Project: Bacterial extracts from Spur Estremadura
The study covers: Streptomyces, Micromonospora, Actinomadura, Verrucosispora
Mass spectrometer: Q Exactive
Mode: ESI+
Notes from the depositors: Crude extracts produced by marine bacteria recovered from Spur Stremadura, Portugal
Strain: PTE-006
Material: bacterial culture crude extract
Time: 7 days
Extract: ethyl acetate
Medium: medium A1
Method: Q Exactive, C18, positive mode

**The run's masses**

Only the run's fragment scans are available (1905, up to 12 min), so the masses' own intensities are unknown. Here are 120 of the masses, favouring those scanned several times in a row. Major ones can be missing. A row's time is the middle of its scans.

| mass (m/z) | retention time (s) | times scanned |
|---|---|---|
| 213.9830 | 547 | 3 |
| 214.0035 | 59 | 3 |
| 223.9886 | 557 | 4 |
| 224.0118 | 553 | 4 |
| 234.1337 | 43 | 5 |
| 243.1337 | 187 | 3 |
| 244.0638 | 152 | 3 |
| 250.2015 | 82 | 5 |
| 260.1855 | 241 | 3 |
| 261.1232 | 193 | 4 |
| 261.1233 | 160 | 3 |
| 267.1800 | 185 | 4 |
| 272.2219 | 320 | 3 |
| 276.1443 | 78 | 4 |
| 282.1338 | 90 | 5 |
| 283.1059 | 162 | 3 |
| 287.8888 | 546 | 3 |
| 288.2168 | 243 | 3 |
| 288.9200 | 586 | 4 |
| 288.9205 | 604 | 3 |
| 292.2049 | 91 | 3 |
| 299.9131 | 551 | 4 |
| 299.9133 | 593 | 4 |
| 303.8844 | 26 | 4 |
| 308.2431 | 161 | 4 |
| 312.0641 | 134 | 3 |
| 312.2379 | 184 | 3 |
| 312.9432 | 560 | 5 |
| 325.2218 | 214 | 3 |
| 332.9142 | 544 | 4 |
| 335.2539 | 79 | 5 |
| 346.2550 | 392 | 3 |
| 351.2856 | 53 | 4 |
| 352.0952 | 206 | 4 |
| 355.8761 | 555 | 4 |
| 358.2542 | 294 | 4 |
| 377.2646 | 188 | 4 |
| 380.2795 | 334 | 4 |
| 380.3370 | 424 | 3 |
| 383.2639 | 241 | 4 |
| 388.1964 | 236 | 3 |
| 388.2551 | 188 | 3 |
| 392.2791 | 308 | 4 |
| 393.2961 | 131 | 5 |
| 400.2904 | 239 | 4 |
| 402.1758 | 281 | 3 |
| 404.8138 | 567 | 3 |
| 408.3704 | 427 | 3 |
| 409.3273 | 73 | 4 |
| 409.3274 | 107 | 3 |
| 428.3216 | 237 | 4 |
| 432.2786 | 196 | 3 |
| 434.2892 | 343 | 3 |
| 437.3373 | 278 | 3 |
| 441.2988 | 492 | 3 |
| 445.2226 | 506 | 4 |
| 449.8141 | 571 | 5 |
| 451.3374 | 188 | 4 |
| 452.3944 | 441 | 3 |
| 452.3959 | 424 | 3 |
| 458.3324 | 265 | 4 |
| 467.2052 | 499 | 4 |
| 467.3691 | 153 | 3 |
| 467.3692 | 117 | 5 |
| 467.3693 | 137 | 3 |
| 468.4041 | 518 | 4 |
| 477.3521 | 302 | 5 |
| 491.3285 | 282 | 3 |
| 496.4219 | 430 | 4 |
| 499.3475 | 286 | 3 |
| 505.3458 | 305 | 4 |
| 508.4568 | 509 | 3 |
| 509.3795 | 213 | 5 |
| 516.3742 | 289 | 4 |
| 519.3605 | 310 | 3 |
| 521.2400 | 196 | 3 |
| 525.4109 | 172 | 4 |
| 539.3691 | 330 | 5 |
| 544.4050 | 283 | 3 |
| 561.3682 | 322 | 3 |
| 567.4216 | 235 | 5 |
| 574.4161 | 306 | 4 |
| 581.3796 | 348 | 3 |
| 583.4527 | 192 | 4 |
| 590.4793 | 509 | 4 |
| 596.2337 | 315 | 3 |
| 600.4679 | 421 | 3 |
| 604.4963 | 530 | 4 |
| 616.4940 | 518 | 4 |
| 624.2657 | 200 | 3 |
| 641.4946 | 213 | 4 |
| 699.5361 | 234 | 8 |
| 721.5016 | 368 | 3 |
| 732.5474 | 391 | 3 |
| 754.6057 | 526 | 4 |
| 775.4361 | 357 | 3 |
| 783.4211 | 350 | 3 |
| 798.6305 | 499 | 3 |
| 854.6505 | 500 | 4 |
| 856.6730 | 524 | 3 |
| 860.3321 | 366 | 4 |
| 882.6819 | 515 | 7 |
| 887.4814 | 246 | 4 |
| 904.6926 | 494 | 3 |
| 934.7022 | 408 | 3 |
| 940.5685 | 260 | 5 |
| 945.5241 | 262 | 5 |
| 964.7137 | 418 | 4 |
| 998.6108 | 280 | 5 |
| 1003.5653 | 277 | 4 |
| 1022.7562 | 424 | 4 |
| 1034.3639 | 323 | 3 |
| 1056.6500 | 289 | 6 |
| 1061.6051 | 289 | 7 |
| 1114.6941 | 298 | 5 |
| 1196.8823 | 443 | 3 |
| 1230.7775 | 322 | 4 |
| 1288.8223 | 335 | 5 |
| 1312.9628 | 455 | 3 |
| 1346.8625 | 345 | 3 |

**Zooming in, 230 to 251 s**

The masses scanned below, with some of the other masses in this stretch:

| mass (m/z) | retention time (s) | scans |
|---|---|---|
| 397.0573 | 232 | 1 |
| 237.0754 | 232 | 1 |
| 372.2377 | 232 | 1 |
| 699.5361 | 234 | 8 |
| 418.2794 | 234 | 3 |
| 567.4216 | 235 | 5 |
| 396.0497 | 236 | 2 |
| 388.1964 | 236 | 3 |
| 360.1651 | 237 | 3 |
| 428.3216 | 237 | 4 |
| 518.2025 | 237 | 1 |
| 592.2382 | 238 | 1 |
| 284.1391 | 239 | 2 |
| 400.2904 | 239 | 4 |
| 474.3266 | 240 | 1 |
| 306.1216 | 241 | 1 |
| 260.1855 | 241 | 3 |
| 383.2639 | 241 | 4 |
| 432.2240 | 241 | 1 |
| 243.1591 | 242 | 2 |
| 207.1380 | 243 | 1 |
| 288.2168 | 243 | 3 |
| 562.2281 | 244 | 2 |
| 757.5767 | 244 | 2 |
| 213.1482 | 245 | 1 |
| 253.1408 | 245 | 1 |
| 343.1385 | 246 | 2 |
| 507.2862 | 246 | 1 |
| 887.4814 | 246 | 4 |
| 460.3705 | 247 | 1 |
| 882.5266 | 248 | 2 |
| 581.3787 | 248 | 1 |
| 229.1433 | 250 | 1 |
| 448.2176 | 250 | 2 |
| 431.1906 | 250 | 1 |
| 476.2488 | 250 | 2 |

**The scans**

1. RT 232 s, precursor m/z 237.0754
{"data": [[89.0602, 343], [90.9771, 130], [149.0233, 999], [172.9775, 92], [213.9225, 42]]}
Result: Tentative composition C12H13O5+. (p = 0.85).
Candidates, with the chance of each:
  2-[2-(2-hydroxyethoxy)ethoxycarbonyl]benzoic acid, O=C(O)c1ccccc1C(=O)OCCOCCO as [M+H-H2O]+: 30%
  O=C1OCCOCCOC(=O)c2ccccc21 as [M+H]+: 6%
  bis(2-hydroxyethyl) benzene-1,2-dicarboxylate, O=C(OCCO)c1ccccc1C(=O)OCCO as [M+H-H2O]+: 5%
  O=C1OCCOCCOC(=O)c2ccc1cc2 as [M+H]+: 4%
  2-(2-ethenoxyethoxycarbonyl)benzoic acid, C=COCCOC(=O)c1ccccc1C(=O)O as [M+H]+: 4%
  something else: 51%
Assigned peaks:
  m/z 89.0602 C4H9O2+ (C8H4O3 lost)
  m/z 149.0233 C8H5O3+ (C4H8O2 lost)

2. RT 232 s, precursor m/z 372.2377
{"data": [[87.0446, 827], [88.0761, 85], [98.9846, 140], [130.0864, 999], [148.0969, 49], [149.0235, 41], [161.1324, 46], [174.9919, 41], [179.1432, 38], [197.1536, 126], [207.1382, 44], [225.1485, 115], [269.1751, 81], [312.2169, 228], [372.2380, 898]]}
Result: Likely formula C19H33NO6 ([M+H]+, ion C19H34NO6+). (p = 0.93). Class: Carboxylic acids and derivatives.
Assigned peaks:
  m/z 87.0446 C4H7O2+
  m/z 88.0761 C4H10NO+
  m/z 130.0864 C6H12NO2+
  m/z 148.0969 C6H14NO3+
  m/z 149.0235 C8H5O3+
  m/z 161.1324 C12H17+
  m/z 197.1536 C12H21O2+ (C7H13NO4 lost)
  m/z 207.1382 C13H19O2+ (C6H15NO4 lost)
  m/z 225.1485 C13H21O3+ (C6H13NO3 lost)
  m/z 269.1751 C15H25O4+ (C4H9NO2 lost)
  m/z 312.2169 C17H30NO4+ (C2H4O2 lost)
  m/z 372.2380 C19H34NO6+ precursor

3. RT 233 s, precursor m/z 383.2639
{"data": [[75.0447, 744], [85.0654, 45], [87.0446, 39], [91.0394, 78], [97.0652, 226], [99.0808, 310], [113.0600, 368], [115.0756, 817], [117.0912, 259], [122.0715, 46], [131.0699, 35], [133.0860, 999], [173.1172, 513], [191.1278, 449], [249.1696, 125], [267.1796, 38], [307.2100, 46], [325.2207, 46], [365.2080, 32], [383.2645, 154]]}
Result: Likely formula C18H38O8 ([M+H]+, ion C18H39O8+). (p = 0.95). Class: Organooxygen compounds.
Assigned peaks:
  m/z 75.0447 C3H7O2+
  m/z 85.0654 C5H9O+
  m/z 91.0394 C3H7O3+
  m/z 97.0652 C6H9O+
  m/z 99.0808 C6H11O+
  m/z 113.0600 C6H9O2+
  m/z 115.0756 C6H11O2+
  m/z 117.0912 C6H13O2+
  m/z 133.0860 C6H13O3+
  m/z 173.1172 C9H17O3+
  m/z 191.1278 C9H19O4+ (C9H20O4 lost)
  m/z 249.1696 C12H25O5+ (C6H14O3 lost)
  m/z 383.2645 C18H39O8+ precursor

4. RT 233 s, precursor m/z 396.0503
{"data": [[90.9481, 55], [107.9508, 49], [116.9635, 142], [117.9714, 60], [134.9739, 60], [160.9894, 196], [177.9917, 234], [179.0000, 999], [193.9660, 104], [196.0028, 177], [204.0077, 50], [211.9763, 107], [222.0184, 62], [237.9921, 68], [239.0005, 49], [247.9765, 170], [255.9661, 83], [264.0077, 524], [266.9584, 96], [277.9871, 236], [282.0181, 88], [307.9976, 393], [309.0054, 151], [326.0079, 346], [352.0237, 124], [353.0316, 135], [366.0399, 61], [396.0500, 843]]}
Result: Probably not a sample metabolite as such: iron adduct ion, FeC17H19NO5Na+. (p = 0.81)

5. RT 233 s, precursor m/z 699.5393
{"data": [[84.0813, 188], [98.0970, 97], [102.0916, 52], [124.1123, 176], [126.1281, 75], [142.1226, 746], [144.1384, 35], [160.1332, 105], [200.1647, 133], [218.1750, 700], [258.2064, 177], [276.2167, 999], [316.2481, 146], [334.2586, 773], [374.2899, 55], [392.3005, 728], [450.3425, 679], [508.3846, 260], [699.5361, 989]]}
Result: By mass alone: 160.1332 C8H18NO2+, 142.1226 C8H16NO+, 126.1281 C8H16N+, 124.1123 C8H14N+, 102.0916 C5H12NO+, 98.0970 C6H12N+, 84.0813 C5H10N+. Often a marker: 84.0813 (lysine or pipecolate immonium); isomers are possible.

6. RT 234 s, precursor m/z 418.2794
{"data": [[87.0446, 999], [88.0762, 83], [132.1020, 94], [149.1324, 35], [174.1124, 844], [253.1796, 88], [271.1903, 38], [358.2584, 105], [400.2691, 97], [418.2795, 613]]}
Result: Likely formula C21H39NO7 ([M+H]+, ion C21H40NO7+). (p = 0.77).
Assigned peaks:
  m/z 87.0446 C4H7O2+
  m/z 88.0762 C4H10NO+
  m/z 132.1020 C6H14NO2+
  m/z 174.1124 C8H16NO3+
  m/z 253.1796 C15H25O3+ (C6H15NO4 lost)
  m/z 358.2584 C19H36NO5+ (C2H4O2 lost)
  m/z 400.2691 C21H38NO6+ (H2O lost)
  m/z 418.2795 C21H40NO7+ precursor

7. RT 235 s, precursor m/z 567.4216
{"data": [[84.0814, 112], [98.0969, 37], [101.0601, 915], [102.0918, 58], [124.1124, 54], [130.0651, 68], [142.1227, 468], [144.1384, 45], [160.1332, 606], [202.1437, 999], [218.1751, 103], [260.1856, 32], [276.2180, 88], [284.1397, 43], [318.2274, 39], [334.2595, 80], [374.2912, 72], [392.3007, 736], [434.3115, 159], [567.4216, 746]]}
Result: Formula candidates: C28H59N2O9+, score 0.10. By mass alone: 160.1332 C8H18NO2+, 142.1227 C8H16NO+, 130.0651 C9H8N+, 124.1124 C8H14N+, 102.0918 C5H12NO+, 101.0601 C5H9O2+, 84.0814 C5H10N+.

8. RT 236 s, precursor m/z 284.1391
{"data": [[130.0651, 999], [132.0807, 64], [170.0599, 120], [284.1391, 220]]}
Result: cyclo(L-Trp-L-Pro), C16H17N3O2, [M+H]+, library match (level 2). SMILES O=C1NC(Cc2c[nH]c3ccccc23)C(=O)N2CCCC12.
Assigned peaks:
  m/z 130.0651 C9H8N+ indolylmethyl (quinolinium)
  m/z 132.0807 C9H10N+ (C7H8N2O2 lost)
  m/z 170.0599 C11H8NO+ (C5H10N2O lost)
  m/z 284.1391 C16H18N3O2+ precursor

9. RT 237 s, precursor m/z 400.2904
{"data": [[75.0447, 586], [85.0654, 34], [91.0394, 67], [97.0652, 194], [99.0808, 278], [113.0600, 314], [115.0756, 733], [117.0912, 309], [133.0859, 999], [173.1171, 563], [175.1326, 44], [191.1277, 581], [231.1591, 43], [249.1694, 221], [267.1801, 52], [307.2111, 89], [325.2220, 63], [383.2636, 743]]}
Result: Comes out with scan 3, and the two masses fit one molecule, C18H38O8, as [M+H]+ there and [M+NH4]+ here. The ion is then C18H42NO8+.
Assigned peaks:
  m/z 75.0447 C3H7O2+
  m/z 91.0394 C3H7O3+
  m/z 97.0652 C6H9O+
  m/z 99.0808 C6H11O+
  m/z 113.0600 C6H9O2+
  m/z 115.0756 C6H11O2+
  m/z 117.0912 C6H13O2+
  m/z 133.0859 C6H13O3+
  m/z 173.1171 C9H17O3+
  m/z 175.1326 C9H19O3+
  m/z 191.1277 C9H19O4+
  m/z 267.1801 C12H27O6+ (C6H15NO2 lost)
  m/z 307.2111 C15H31O6+
  m/z 325.2220 C15H33O7+ (C3H9NO lost)
  m/z 383.2636 C18H39O8+ (NH3 lost)

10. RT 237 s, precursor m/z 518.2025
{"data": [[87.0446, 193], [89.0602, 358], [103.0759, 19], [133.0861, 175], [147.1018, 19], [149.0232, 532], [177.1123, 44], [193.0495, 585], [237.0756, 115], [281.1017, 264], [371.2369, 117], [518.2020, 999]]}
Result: Formula candidates: C26H32NO10+, score 0.85. Assuming C26H32NO10+: fragment formulas: 281.1017 C14H17O6+, 237.0756 C12H13O5+, 193.0495 C10H9O4+, 177.1123 C8H17O4+, 149.0232 C8H5O3+, 133.0861 C6H13O3+, 89.0602 C4H9O2+, 87.0446 C4H7O2+.

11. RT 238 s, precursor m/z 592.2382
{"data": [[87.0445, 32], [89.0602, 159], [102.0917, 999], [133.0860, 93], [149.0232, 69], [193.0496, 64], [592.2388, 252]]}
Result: Tentative composition C29H38NO12+. (p = 0.50).
Assigned peaks:
  m/z 89.0602 C4H9O2+
  m/z 102.0917 C5H12NO+
  m/z 133.0860 C6H13O3+
  m/z 149.0232 C8H5O3+
  m/z 193.0496 C10H9O4+
  m/z 592.2388 C29H38NO12+ precursor

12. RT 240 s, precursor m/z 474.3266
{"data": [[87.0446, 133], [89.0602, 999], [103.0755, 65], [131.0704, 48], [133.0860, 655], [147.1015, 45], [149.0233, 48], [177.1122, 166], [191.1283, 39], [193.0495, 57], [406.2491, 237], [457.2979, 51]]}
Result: Likely formula C21H44O10 ([M+NH4]+, ion C21H48NO10+). (p = 0.95). Class: Organooxygen compounds.
Candidates for C21H44O10 [M+NH4]+, with the chance of each:
  CCOCCOCCOCCOCCOCCOCCOCCOCCOCCOC: 12%
  something else: 88%
Assigned peaks:
  m/z 87.0446 C4H7O2+
  m/z 89.0602 C4H9O2+
  m/z 103.0755 C5H11O2+
  m/z 131.0704 C6H11O3+
  m/z 133.0860 C6H13O3+
  m/z 147.1015 C7H15O3+
  m/z 149.0233 C8H5O3+
  m/z 177.1122 C8H17O4+
  m/z 193.0495 C10H9O4+

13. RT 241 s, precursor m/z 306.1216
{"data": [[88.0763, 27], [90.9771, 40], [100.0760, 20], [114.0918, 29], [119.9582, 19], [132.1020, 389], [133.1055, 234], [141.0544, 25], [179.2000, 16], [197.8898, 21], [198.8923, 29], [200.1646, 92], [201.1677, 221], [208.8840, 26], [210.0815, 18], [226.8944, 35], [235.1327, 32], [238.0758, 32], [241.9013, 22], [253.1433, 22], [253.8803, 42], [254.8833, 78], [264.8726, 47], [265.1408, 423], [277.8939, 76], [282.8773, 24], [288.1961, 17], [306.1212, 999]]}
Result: Comes out with scan 8, and together they fit one molecule, C16H17N3O2, as [M+H]+ there and [M+Na]+ here. That would make the ion C16H17N3NaO2+.

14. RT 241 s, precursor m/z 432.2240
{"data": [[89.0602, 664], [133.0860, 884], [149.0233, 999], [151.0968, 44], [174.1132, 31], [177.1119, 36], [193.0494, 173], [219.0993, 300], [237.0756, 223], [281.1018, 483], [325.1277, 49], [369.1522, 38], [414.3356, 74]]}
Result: Likely formula C20H30O9 ([M+NH4]+, ion C20H34NO9+). (p = 0.71).
Candidates for C20H30O9 [M+NH4]+, with the chance of each:
  CCOCCOCCOC(=O)c1ccccc1C(=O)OCCOCCOCCO (in silico): 12%
  CCC(CO)(CO)COC(=O)c1ccccc1C(=O)OCCOCCOCCO: 10%
  something else: 78%
Assigned peaks:
  m/z 89.0602 C4H9O2+
  m/z 133.0860 C6H13O3+
  m/z 149.0233 C8H5O3+
  m/z 151.0968 C6H15O4+
  m/z 193.0494 C10H9O4+
  m/z 237.0756 C12H13O5+

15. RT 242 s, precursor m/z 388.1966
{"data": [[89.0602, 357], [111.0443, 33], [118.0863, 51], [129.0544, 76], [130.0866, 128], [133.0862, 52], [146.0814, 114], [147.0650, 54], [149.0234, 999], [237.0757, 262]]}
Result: Likely formula C18H26O8 ([M+NH4]+, ion C18H30NO8+). (p = 0.75).
Assigned peaks:
  m/z 89.0602 C4H9O2+
  m/z 129.0544 C6H9O3+
  m/z 133.0862 C6H13O3+
  m/z 147.0650 C6H11O4+
  m/z 149.0234 C8H5O3+

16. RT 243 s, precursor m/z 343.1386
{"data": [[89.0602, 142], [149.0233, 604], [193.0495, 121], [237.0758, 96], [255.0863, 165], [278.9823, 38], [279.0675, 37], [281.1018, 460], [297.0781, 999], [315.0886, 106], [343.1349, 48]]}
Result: Ion formula C16H23O8+; adduct and structure open. (p = 0.99). Class: Benzene and substituted derivatives.
Assigned peaks:
  m/z 89.0602 C4H9O2+
  m/z 149.0233 C8H5O3+ (C8H18O5 lost)
  m/z 193.0495 C10H9O4+ (C6H14O4 lost)
  m/z 237.0758 C12H13O5+ (C4H10O3 lost)
  m/z 255.0863 C12H15O6+ (C4H8O2 lost)
  m/z 281.1018 C14H17O6+ (C2H6O2 lost)

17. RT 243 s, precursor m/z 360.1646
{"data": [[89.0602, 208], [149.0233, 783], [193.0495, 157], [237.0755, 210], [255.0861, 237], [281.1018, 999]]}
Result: [M+NH4]+ of C16H22O8; a weak lead is bis[2-(2-hydroxyethoxy)ethyl] benzene-1,3-dicarboxylate, O=C(OCCOCCO)c1cccc(C(=O)OCCOCCO)c1 or something close to it. (p = 0.51). Class: Benzene and substituted derivatives.
Assigned peaks:
  m/z 89.0602 C4H9O2+
  m/z 149.0233 C8H5O3+
  m/z 193.0495 C10H9O4+
  m/z 255.0861 C12H15O6+ (C4H11NO2 lost)
  m/z 281.1018 C14H17O6+

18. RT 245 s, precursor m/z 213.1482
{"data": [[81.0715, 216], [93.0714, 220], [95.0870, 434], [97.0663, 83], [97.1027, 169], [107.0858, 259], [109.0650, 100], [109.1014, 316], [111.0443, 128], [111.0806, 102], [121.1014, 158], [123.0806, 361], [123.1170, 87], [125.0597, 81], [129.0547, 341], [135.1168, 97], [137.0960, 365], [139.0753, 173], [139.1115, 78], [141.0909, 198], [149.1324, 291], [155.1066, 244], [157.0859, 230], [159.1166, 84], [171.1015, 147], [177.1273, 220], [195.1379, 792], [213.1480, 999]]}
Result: Likely formula C12H20O3 ([M+H]+, ion C12H21O3+). (p = 0.88).
Assigned peaks:
  m/z 107.0858 C8H11+ (C4H10O3 lost)
  m/z 109.0650 C7H9O+ (C5H12O2 lost)
  m/z 109.1014 C8H13+ (C4H8O3 lost)
  m/z 111.0443 C6H7O2+ (C6H14O lost)
  m/z 111.0806 C7H11O+ (C5H10O2 lost)
  m/z 121.1014 C9H13+ (C3H8O3 lost)
  m/z 123.0806 C8H11O+ (C4H10O2 lost)
  m/z 123.1170 C9H15+ (C3H6O3 lost)
  m/z 125.0597 C7H9O2+ (C5H12O lost)
  m/z 129.0547 C6H9O3+ (C6H12 lost)
  m/z 135.1168 C10H15+ (C2H6O3 lost)
  m/z 137.0960 C9H13O+ (C3H8O2 lost)
  m/z 139.0753 C8H11O2+ (C4H10O lost)
  m/z 139.1115 C9H15O+ (C3H6O2 lost)
  m/z 141.0909 C8H13O2+ (C4H8O lost)
  m/z 149.1324 C11H17+ (CH2O2 + H2O lost)
  m/z 155.1066 C9H15O2+ (C3H6O lost)
  m/z 157.0859 C8H13O3+ (C4H8 lost)
  m/z 159.1166 C12H15+ (3 H2O lost)
  m/z 171.1015 C9H15O3+ (C3H6 lost)
  m/z 177.1273 C12H17O+ (2 H2O lost)
  m/z 195.1379 C12H19O2+ (H2O lost)
  m/z 213.1480 C12H21O3+ precursor

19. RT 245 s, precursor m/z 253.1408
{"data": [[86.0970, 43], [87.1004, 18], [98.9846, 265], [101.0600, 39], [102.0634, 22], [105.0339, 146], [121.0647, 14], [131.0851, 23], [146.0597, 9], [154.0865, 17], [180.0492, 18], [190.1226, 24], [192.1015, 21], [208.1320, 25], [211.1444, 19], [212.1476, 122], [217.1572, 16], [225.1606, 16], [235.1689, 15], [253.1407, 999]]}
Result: By mass alone: 101.0600 C5H9O2+, 86.0970 C5H12N+. Often a marker: 86.0970 (leucine or isoleucine immonium); isomers are possible.

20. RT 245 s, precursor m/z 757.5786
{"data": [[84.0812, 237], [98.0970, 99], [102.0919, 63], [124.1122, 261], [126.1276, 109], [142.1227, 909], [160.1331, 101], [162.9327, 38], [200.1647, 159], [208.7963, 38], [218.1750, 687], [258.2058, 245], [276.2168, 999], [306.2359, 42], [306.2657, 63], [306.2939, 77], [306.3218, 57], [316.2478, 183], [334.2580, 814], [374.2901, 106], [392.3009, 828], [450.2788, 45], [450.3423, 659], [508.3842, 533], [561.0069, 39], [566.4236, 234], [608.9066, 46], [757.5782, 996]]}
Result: By mass alone: 160.1331 C8H18NO2+, 142.1227 C8H16NO+, 126.1276 C8H16N+, 124.1122 C8H14N+, 102.0919 C5H12NO+, 98.0970 C6H12N+, 84.0812 C5H10N+. Often a marker: 84.0812 (lysine or pipecolate immonium); isomers are possible.

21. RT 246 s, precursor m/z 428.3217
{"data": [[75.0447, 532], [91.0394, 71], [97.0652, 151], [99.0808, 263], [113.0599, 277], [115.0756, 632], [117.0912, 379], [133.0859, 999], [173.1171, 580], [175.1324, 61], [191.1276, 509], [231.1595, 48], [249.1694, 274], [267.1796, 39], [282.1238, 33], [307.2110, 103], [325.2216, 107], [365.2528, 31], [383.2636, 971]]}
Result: Tentative composition C20H46NO8+. This spectrum alone may not be enough to confirm it. (p = 0.57).
Assigned peaks:
  m/z 75.0447 C3H7O2+
  m/z 91.0394 C3H7O3+
  m/z 97.0652 C6H9O+
  m/z 99.0808 C6H11O+
  m/z 113.0599 C6H9O2+
  m/z 115.0756 C6H11O2+
  m/z 117.0912 C6H13O2+
  m/z 133.0859 C6H13O3+
  m/z 173.1171 C9H17O3+
  m/z 175.1324 C9H19O3+
  m/z 191.1276 C9H19O4+
  m/z 231.1595 C12H23O4+
  m/z 325.2216 C15H33O7+ (C5H13NO lost)
  m/z 383.2636 C18H39O8+ (C2H7N lost)

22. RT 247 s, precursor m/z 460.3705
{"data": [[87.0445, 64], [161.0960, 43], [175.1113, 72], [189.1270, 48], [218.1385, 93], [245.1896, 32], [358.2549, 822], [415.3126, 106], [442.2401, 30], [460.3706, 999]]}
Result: Mass differences fit C2H7N to 415.3126. By mass alone: 87.0445 C4H7O2+.

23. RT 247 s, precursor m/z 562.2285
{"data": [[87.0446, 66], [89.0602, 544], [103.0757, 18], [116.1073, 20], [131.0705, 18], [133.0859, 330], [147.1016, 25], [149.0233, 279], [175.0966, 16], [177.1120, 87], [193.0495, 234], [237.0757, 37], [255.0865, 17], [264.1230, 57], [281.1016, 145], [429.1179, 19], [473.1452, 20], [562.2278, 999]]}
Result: Formula candidates: C28H36NO11+, score 0.77. Assuming C28H36NO11+: peaks explained: 281.1016 C14H17O6+, 264.1230 C14H18NO4+, 237.0757 C12H13O5+, 193.0495 C10H9O4+, 177.1120 C8H17O4+, 149.0233 C8H5O3+, 147.1016 C7H15O3+, 133.0859 C6H13O3+, 89.0602 C4H9O2+, 87.0446 C4H7O2+.

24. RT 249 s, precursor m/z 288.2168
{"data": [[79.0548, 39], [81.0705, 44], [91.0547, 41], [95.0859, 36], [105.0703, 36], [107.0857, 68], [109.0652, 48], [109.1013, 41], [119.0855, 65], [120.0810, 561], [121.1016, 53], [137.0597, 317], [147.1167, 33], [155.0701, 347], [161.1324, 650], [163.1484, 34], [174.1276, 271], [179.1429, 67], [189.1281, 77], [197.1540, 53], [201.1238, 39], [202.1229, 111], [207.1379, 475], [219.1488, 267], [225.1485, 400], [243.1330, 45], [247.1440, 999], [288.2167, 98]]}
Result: Ion formula C15H30NO4+; adduct and structure open. (p = 0.94).
Assigned peaks:
  m/z 81.0705 C6H9+
  m/z 91.0547 C7H7+
  m/z 107.0857 C8H11+
  m/z 109.0652 C7H9O+
  m/z 109.1013 C8H13+ (C7H17NO4 lost)
  m/z 119.0855 C9H11+
  m/z 121.1016 C9H13+
  m/z 137.0597 C8H9O2+
  m/z 155.0701 C8H11O3+
  m/z 161.1324 C12H17+
  m/z 174.1276 C12H16N+
  m/z 179.1429 C12H19O+
  m/z 189.1281 C13H17O+
  m/z 197.1540 C12H21O2+ (C3H9NO2 lost)
  m/z 207.1379 C13H19O2+
  m/z 225.1485 C13H21O3+
  m/z 288.2167 C15H30NO4+ precursor

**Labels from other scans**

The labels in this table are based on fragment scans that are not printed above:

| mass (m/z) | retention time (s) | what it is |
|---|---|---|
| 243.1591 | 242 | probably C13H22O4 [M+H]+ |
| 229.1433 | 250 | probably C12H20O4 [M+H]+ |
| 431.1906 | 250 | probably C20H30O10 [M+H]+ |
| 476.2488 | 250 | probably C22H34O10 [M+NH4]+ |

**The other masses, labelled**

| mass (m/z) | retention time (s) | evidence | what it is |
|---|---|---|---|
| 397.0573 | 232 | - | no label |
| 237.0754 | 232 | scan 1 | tentatively C12H13O5+ |
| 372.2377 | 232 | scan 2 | probably C19H33NO6 [M+H]+ |
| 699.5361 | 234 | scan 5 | no label |
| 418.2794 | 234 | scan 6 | probably C21H39NO7 [M+H]+ |
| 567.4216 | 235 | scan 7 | no label |
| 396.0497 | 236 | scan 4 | probably an iron adduct ion |
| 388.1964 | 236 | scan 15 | probably C18H26O8 [M+NH4]+ |
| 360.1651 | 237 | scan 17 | tentatively bis[2-(2-hydroxyethoxy)ethyl] benzene-1,3-dicarboxylate or an isomer, C16H22O8 [M+NH4]+, usually a lab contaminant |
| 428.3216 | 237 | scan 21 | tentatively C20H46NO8+ |
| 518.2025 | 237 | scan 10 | no label |
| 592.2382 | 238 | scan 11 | tentatively C29H38NO12+ |
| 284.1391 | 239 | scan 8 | putatively cyclo(L-Trp-L-Pro), C16H17N3O2 [M+H]+ |
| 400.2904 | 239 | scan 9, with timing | probably [M+NH4]+ of the molecule that gives 383.2639 (C18H38O8) |
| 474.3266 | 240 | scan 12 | probably C21H44O10 [M+NH4]+ |
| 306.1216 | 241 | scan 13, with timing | probably [M+Na]+ of the molecule that gives 284.1391 (putatively cyclo(L-Trp-L-Pro)) |
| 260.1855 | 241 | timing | probably [M+NH4]+ of the molecule that gives 243.1591 (C13H22O4) |
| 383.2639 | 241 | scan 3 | probably C18H38O8 [M+H]+ |
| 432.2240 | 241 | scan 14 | probably C20H30O9 [M+NH4]+ |
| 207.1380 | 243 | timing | probably [M+H-2H2O]+ of the molecule that gives 243.1591 (C13H22O4) |
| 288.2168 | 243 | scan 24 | C15H30NO4+ |
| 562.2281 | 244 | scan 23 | no label |
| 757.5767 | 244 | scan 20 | no label |
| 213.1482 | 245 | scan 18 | probably C12H20O3 [M+H]+ |
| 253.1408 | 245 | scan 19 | no label |
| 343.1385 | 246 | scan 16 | C16H23O8+ |
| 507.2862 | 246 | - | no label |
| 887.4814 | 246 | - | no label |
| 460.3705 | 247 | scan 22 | no label |
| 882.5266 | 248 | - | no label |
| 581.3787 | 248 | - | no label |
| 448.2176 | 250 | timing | probably [M+NH4]+ of the molecule that gives 431.1906 (C20H30O10) |

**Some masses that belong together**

- At 239 s, 2 masses probably come from one molecule, putatively cyclo(L-Trp-L-Pro) (C16H17N3O2): 284.1391 [M+H]+ and 306.1216 [M+Na]+.
- At 241 s, 2 masses probably come from one molecule, C18H38O8: 383.2639 [M+H]+ and 400.2904 [M+NH4]+.
- At 242 s, 3 masses probably come from one molecule, C13H22O4: 243.1591 [M+H]+, 260.1855 [M+NH4]+ and 207.1380 [M+H-2H2O]+.
- At 250 s, 2 masses probably come from one molecule, C20H30O10: 431.1906 [M+H]+ and 448.2176 [M+NH4]+.